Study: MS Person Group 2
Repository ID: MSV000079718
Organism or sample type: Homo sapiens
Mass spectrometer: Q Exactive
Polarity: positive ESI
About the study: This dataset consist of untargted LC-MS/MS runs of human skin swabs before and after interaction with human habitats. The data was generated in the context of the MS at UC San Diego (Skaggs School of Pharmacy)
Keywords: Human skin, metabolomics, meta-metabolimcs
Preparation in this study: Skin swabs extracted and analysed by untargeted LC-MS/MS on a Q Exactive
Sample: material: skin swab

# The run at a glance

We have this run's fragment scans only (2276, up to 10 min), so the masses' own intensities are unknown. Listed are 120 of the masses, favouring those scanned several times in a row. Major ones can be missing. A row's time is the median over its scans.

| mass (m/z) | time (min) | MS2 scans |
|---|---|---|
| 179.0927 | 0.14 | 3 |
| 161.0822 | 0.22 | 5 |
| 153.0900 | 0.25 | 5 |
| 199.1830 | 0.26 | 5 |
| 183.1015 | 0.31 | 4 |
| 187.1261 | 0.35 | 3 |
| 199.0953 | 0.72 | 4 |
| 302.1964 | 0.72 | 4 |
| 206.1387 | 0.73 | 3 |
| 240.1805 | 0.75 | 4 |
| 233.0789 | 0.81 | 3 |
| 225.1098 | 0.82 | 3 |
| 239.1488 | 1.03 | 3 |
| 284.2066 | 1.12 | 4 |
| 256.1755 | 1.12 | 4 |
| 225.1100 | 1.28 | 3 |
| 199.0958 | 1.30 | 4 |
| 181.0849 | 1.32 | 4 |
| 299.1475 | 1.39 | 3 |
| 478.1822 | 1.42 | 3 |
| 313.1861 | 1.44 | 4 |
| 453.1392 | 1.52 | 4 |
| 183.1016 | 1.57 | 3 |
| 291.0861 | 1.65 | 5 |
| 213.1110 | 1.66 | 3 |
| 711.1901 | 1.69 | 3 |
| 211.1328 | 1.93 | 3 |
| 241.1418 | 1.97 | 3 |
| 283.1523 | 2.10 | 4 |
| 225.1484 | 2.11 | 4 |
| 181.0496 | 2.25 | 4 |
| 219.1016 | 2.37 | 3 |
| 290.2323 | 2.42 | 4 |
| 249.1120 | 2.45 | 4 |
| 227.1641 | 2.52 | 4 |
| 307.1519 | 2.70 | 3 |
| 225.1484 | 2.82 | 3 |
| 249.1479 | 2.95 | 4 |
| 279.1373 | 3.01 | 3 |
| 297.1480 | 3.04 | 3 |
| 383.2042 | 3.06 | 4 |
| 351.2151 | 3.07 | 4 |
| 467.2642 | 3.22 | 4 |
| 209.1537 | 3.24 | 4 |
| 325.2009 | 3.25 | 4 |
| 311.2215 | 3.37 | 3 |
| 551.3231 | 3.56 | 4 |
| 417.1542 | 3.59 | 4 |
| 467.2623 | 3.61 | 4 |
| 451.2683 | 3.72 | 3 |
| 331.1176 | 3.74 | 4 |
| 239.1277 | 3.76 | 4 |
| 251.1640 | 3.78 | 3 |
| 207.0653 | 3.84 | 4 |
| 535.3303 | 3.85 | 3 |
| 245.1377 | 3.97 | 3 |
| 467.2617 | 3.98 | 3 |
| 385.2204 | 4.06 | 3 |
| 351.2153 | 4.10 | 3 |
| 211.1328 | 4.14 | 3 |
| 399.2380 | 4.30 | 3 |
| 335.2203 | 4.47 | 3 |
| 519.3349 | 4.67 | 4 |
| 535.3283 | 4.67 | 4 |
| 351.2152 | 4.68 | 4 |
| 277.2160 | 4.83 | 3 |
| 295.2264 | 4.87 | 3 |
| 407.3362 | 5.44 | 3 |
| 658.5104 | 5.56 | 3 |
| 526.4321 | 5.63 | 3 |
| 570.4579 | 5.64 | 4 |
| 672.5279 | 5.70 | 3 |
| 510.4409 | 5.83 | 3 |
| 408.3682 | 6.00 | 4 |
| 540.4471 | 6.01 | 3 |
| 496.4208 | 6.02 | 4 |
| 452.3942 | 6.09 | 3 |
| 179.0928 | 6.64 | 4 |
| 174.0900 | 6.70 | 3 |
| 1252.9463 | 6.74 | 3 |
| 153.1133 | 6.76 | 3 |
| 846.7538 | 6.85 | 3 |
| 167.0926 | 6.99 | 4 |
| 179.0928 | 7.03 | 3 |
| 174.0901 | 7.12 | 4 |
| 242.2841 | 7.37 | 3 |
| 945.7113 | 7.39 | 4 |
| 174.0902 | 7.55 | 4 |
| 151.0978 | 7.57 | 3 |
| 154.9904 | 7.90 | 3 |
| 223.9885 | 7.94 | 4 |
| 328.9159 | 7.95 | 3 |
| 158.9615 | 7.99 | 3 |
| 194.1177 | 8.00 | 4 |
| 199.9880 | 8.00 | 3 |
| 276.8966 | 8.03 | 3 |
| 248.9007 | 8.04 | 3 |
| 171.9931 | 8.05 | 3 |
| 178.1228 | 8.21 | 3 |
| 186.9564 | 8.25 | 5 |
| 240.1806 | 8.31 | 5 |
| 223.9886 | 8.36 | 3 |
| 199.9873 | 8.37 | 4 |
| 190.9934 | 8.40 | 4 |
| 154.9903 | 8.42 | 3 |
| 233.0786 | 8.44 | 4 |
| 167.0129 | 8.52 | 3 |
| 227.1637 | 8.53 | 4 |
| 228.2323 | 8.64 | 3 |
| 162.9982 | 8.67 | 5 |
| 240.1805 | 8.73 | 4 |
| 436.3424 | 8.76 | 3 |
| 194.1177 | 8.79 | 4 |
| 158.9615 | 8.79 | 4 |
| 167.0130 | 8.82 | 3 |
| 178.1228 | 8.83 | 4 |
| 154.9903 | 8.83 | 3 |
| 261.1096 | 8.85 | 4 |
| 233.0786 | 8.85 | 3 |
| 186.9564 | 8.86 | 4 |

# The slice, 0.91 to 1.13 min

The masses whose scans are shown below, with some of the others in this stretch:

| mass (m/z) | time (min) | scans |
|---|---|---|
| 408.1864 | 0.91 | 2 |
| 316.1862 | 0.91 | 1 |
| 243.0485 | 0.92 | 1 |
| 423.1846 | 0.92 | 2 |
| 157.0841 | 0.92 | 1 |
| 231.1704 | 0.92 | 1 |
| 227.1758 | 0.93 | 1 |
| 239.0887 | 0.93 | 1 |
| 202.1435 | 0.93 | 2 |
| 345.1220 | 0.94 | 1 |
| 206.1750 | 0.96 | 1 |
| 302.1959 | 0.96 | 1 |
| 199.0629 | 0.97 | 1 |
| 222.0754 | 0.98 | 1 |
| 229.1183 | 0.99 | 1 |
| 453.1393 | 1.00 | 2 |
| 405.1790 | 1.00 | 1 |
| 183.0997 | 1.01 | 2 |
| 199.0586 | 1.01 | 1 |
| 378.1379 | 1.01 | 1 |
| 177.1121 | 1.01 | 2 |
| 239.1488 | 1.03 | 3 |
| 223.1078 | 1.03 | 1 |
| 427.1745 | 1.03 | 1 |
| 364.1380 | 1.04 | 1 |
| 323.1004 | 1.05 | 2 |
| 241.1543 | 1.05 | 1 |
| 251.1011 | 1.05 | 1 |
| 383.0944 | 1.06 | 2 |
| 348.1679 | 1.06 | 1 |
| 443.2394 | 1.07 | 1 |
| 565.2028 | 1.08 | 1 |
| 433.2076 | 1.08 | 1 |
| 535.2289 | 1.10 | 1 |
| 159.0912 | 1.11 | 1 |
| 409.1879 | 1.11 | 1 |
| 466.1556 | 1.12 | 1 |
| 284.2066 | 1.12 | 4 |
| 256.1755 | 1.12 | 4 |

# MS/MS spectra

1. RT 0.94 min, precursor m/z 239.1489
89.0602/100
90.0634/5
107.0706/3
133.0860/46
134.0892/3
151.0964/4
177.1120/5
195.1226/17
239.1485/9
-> The ion is C10H23O6+. Confidence 1.00. Likely class: Organooxygen compounds. Possibly formed in the source.

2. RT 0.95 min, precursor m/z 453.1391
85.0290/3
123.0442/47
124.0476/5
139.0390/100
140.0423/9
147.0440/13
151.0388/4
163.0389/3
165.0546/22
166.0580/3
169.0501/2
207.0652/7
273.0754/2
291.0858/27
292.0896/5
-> Tentatively Catechin 7-O-glucopyranoside, OCC1OC(Oc2cc(O)c3c(c2)OC(c2ccc(O)c(O)c2)C(O)C3)C(O)C(O)C1O or a related isomer (C21H24O11, [M+H]+). Confidence 0.50. Likely class: Flavonoids.

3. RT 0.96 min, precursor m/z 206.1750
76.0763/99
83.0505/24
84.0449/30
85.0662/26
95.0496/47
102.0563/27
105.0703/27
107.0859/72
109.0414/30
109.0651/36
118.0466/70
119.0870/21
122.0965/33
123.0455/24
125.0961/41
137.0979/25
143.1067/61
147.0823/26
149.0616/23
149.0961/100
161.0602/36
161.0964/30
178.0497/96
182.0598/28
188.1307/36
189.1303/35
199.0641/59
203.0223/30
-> Fragment formulas: 143.1067 C8H15O2+, 109.0651 C7H9O+, 107.0859 C8H11+, 105.0703 C8H9+, 95.0496 C6H7O+. Tentative composition C10H24NO3+. Much of the strong signal is not assigned to this ion.

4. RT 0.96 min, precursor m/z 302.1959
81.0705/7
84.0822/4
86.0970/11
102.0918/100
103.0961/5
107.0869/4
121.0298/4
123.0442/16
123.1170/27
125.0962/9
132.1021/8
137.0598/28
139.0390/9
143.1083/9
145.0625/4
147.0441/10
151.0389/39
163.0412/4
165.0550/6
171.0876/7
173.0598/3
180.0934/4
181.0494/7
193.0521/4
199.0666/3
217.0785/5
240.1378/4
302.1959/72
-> [M+H]+ of C15H27NO5; best candidate, uncertain: CC1(C)CC(OC(=O)CCC(=O)O)CC(C)(C)N1CCO. Confidence 0.69.
Ranked candidates for C15H27NO5 [M+H]+:
CC1(C)CC(OC(=O)CCC(=O)O)CC(C)(C)N1CCO (69%)
not listed (31%)

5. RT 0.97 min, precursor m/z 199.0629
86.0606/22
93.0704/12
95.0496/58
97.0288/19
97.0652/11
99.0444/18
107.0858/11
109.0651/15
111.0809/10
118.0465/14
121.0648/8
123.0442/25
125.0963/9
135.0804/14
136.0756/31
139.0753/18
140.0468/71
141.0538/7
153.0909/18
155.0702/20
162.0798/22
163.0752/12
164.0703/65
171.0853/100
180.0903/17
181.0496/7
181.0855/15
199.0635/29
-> Small ions: 135.0804 C9H11O+, 109.0651 C7H9O+, 95.0496 C6H7O+, 93.0704 C7H9+, 86.0606 C4H8NO+.

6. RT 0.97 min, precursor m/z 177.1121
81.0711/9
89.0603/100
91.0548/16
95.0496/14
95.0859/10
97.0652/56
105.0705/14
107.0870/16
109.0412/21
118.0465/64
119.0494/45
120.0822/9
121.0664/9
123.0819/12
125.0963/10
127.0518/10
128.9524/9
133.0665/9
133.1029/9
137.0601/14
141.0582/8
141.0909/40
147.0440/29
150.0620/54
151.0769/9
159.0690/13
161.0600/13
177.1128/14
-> Fragments: 141.0909 C8H13O2+, 105.0705 C8H9+, 97.0652 C6H9O+, 95.0496 C6H7O+, 91.0548 C7H7+, 89.0603 C4H9O2+. The ion is C8H17O4+.

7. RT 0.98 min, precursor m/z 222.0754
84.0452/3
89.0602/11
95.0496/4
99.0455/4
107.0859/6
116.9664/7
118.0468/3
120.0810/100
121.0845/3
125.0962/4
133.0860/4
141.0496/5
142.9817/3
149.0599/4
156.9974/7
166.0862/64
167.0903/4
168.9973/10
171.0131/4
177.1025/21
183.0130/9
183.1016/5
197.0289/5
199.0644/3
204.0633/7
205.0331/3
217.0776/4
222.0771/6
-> Formula candidates: C11H12NO4+ 0.72. Top candidate: [M+H]+ of C11H11NO4. Small ions: 120.0810 C8H10N+, 107.0859 C8H11+, 89.0602 C4H9O2+. Commonly read as 120.0810 (phenylalanine immonium), though other structures fit.

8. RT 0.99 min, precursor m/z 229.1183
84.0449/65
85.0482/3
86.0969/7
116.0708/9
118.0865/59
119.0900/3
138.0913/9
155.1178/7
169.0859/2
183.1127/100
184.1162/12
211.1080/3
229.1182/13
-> The precursor loses CH2O2 (formic acid (or H2O + CO)) to 183.1127. [M+H]+ of C10H16N2O4. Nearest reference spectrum Pyroglutamylvaline, C1CC(C(=O)NC(C(=O)O)C(C)C)NC1=O; the fit is partial, so an isomer is as likely.

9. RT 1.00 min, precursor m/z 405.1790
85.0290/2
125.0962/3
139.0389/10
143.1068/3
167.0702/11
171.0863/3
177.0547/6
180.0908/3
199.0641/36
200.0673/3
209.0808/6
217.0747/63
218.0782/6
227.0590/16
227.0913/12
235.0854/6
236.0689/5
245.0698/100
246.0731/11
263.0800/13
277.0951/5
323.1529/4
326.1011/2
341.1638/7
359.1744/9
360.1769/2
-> Formula candidates: C18H30ClN2O6+ 0.09. Small ions: 139.0389 C7H7O3+.

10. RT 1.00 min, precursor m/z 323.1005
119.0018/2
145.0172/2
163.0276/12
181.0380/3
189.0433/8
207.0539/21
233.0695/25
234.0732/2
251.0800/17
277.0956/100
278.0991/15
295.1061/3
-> Likely metal adduct ion. Confidence 0.51.

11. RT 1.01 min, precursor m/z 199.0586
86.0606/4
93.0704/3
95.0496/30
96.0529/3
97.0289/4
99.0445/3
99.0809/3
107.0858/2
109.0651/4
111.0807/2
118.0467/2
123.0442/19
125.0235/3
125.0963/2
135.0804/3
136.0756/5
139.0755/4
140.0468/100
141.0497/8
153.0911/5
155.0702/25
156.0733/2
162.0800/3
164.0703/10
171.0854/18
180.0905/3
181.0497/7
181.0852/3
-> Small ions: 155.0702 C8H11O3+, 136.0756 C8H10NO+, 123.0442 C7H7O2+, 95.0496 C6H7O+.

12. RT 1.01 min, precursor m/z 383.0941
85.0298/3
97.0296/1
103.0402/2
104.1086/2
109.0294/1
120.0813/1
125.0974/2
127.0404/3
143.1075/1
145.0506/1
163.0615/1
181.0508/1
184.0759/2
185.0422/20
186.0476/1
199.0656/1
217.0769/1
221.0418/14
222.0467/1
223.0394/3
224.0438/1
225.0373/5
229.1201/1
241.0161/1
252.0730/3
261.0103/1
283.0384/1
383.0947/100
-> Fragments: 225.0373 C8H10NaO6+, 221.0418 C9H10NaO5+, 185.0422 C6H10NaO5+, 145.0506 C6H9O4+, 143.1075 C8H15O2+. C15H20NaO10+; most likely C15H20O10 as [M+Na]+. No structure assigned. Confidence 0.96.
Ranked candidates for C15H20O10 [M+Na]+:
Glucosyringic acid, COc1cc(C(=O)O)cc(OC)c1OC1OC(CO)C(O)C(O)C1O (6%)
Benzoic acid + 1O, 2MeO, O-Hex, COc1cc(C(=O)OC2OC(CO)C(O)C(O)C2O)cc(OC)c1O (6%)
not listed (88%)

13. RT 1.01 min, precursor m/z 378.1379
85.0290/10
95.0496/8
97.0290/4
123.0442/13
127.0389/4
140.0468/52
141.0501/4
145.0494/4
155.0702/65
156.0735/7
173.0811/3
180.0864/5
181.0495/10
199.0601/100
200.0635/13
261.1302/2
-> Elutes with scan 12, and the two masses fit one molecule, C15H20O10, as [M+Na]+ there and [M+NH4]+ here. Glucosyringic acid, COc1cc(C(=O)O)cc(OC)c1OC1OC(CO)C(O)C(O)C1O or a close isomer (C15H20O10, [M+NH4]+). Confidence 0.94. Likely class: Tannins.
Ranked candidates for C15H20O10 [M+NH4]+:
Glucosyringic acid, COc1cc(C(=O)O)cc(OC)c1OC1OC(CO)C(O)C(O)C1O (40%)
Benzoic acid + 1O, 2MeO, O-Hex, COc1cc(C(=O)OC2OC(CO)C(O)C(O)C2O)cc(OC)c1O (12%)
not listed (48%)

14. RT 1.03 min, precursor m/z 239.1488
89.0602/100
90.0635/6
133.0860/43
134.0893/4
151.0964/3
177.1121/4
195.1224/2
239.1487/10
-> The ion is C10H23O6+. Confidence 1.00. Likely class: Organooxygen compounds. Possibly formed in the source.

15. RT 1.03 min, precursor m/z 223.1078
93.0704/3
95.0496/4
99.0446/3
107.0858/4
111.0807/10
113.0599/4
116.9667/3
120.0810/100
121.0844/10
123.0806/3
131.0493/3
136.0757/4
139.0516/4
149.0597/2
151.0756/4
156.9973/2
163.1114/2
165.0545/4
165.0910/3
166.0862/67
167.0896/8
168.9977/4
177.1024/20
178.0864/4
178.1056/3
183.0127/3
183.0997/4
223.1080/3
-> C11H14N2O3, [M+H]+: Glycyl-L-phenylalanine or an isomer (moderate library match). NCC(=O)NC(Cc1ccccc1)C(=O)O

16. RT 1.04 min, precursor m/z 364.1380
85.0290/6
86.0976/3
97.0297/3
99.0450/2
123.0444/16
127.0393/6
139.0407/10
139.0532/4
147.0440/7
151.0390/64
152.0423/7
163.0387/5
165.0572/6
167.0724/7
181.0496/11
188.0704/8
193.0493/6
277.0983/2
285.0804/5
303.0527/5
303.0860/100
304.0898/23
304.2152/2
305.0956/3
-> Peaks explained: 303.0860 C16H15O6+, 181.0496 C9H9O4+, 151.0390 C8H7O3+, 123.0444 C7H7O2+. Tentative composition C18H22NO7+. Confidence 0.53.

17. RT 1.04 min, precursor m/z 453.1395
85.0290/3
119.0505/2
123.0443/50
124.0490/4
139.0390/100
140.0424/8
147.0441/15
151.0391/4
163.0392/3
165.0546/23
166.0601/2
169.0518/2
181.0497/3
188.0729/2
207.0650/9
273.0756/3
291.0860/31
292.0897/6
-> Fragments: 291.0860 C15H15O6+, 165.0546 C9H9O3+, 139.0390 C7H7O3+, 123.0443 C7H7O2+. Tentatively Catechin 7-O-glucopyranoside, OCC1OC(Oc2cc(O)c3c(c2)OC(c2ccc(O)c(O)c2)C(O)C3)C(O)C(O)C1O or a related isomer (C21H24O11, [M+H]+). Confidence 0.50. Likely class: Flavonoids.

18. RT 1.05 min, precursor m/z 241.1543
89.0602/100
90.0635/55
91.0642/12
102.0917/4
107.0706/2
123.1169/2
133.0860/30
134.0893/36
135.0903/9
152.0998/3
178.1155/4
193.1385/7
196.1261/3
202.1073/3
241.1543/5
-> C12H21N2O3+; most likely C12H20N2O3 as [M+H]+. No structure assigned. Confidence 0.77.

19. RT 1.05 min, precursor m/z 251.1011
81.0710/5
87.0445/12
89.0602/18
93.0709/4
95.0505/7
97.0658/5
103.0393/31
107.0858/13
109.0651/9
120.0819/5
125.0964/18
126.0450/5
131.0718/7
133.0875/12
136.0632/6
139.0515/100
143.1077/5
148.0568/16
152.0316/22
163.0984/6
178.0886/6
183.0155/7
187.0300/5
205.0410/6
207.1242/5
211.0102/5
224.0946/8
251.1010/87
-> Appears at about the same time as scan 8, and together they fit one molecule, C10H16N2O4, as [M+H]+ there and [M+Na]+ here. That would make the ion C10H16N2NaO4+.
Ranked candidates for C10H16N2O4 [M+Na]+:
3-(3,6-dioxo-5-propan-2-ylpiperazin-2-yl)propanoic acid, CC(C)C1NC(=O)C(CCC(=O)O)NC1=O (23%)
not listed (77%)

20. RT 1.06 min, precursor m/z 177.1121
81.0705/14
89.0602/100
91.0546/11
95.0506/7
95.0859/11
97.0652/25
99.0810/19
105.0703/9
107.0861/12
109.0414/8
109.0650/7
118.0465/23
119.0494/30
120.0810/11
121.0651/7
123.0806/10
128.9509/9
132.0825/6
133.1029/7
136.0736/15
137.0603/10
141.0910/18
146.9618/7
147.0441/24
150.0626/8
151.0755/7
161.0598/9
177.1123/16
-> The ion at 89.0602 would be the monomer if this is a proton-bound dimer. Formula candidates: C8H17O4+ 0.48. Precursor loses 2 H2O to 141.0910. Small ions: 120.0810 C8H10N+, 99.0810 C6H11O+, 89.0602 C4H9O2+. Commonly read as 89.0602 (polyethylene glycol unit), though other structures fit.

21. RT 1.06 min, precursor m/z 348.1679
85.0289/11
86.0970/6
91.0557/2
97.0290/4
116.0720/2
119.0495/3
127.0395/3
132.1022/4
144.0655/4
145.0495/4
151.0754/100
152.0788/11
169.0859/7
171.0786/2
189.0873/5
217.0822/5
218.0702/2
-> Small ions: 86.0970 C5H12N+, 85.0289 C4H5O2+.

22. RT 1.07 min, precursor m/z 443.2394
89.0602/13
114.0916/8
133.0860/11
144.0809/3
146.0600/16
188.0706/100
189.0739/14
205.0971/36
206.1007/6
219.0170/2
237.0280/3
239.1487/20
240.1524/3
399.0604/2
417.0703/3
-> Small ions: 133.0860 C6H13O3+, 114.0916 C6H12NO+, 89.0602 C4H9O2+.

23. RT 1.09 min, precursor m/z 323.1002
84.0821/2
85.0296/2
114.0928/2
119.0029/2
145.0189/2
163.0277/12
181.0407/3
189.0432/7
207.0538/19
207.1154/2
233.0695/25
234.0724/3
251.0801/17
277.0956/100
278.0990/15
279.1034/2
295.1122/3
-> Likely metal adduct ion. Confidence 0.51.

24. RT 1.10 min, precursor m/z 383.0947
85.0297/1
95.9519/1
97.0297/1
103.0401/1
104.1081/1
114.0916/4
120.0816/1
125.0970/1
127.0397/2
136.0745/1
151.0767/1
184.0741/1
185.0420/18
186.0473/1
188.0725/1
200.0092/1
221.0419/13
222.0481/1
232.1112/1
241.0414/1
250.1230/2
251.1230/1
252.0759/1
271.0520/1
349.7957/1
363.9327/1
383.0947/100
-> Elutes with scan 13, and together they fit one molecule, C15H20O10, as [M+NH4]+ there and [M+Na]+ here. The ion is then C15H20NaO10+.
Ranked candidates for C15H20O10 [M+Na]+:
Benzoic acid + 1O, 2MeO, O-Hex, COc1cc(C(=O)OC2OC(CO)C(O)C(O)C2O)cc(OC)c1O (8%)
Glucosyringic acid, COc1cc(C(=O)O)cc(OC)c1OC1OC(CO)C(O)C(O)C1O (6%)
not listed (86%)

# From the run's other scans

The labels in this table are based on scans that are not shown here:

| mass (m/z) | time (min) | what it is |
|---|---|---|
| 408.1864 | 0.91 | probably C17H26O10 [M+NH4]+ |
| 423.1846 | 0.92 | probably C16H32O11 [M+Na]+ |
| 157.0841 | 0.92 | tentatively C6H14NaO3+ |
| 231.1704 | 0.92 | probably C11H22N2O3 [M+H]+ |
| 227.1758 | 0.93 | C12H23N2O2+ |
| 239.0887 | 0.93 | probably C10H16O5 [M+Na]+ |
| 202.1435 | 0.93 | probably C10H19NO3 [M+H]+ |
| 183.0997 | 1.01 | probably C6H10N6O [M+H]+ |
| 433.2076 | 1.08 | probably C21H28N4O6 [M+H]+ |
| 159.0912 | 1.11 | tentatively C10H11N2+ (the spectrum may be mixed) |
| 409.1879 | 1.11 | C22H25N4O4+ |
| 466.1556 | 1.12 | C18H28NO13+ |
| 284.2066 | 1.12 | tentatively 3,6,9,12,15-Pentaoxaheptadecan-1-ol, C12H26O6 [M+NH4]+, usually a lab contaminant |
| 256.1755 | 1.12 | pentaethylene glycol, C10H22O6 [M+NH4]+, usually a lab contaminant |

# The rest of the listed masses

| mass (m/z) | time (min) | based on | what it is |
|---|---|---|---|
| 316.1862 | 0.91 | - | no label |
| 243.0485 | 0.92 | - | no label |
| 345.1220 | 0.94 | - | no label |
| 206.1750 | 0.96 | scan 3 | tentatively C10H24NO3+ (the spectrum may be mixed) |
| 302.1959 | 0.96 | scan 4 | tentatively CC1(C)CC(OC(=O)CCC(=O)O)CC(C)(C)N1CCO, C15H27NO5 [M+H]+, usually a lab contaminant |
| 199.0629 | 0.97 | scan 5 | no label |
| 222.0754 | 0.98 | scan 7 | no label |
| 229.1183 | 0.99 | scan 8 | tentatively Pyroglutamylvaline or an isomer, C10H16N2O4 [M+H]+ |
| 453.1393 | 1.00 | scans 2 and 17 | tentatively Catechin 7-O-glucopyranoside or an isomer, C21H24O11 [M+H]+ |
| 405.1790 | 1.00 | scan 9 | no label |
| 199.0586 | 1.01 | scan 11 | no label |
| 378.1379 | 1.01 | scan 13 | Glucosyringic acid or an isomer, C15H20O10 [M+NH4]+ |
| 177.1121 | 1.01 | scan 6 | probably C8H17O4+ |
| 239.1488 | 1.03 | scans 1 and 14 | C10H23O6+ |
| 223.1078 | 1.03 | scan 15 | tentatively Glycyl-L-phenylalanine or an isomer, C11H14N2O3 [M+H]+ |
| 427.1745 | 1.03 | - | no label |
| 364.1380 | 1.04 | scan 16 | tentatively C18H22NO7+ |
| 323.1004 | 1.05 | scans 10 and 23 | probably a metal adduct ion |
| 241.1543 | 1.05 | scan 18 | probably C12H20N2O3 [M+H]+ |
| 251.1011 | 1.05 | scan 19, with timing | probably [M+Na]+ of the molecule that gives 229.1183 (tentatively Pyroglutamylvaline or an isomer) |
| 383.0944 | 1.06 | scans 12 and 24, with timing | probably [M+Na]+ of the molecule that gives 378.1379 (Glucosyringic acid or an isomer) |
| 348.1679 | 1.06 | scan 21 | no label |
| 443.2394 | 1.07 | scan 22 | no label |
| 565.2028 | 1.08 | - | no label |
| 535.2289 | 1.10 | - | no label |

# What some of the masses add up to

- At 0.99 min, 2 masses probably come from one molecule, tentatively Pyroglutamylvaline or an isomer (C10H16N2O4): 229.1183 [M+H]+ and 251.1011 [M+Na]+.
- At 1.01 min, 2 masses probably come from one molecule, Glucosyringic acid or an isomer (C15H20O10): 378.1379 [M+NH4]+ and 383.0944 [M+Na]+.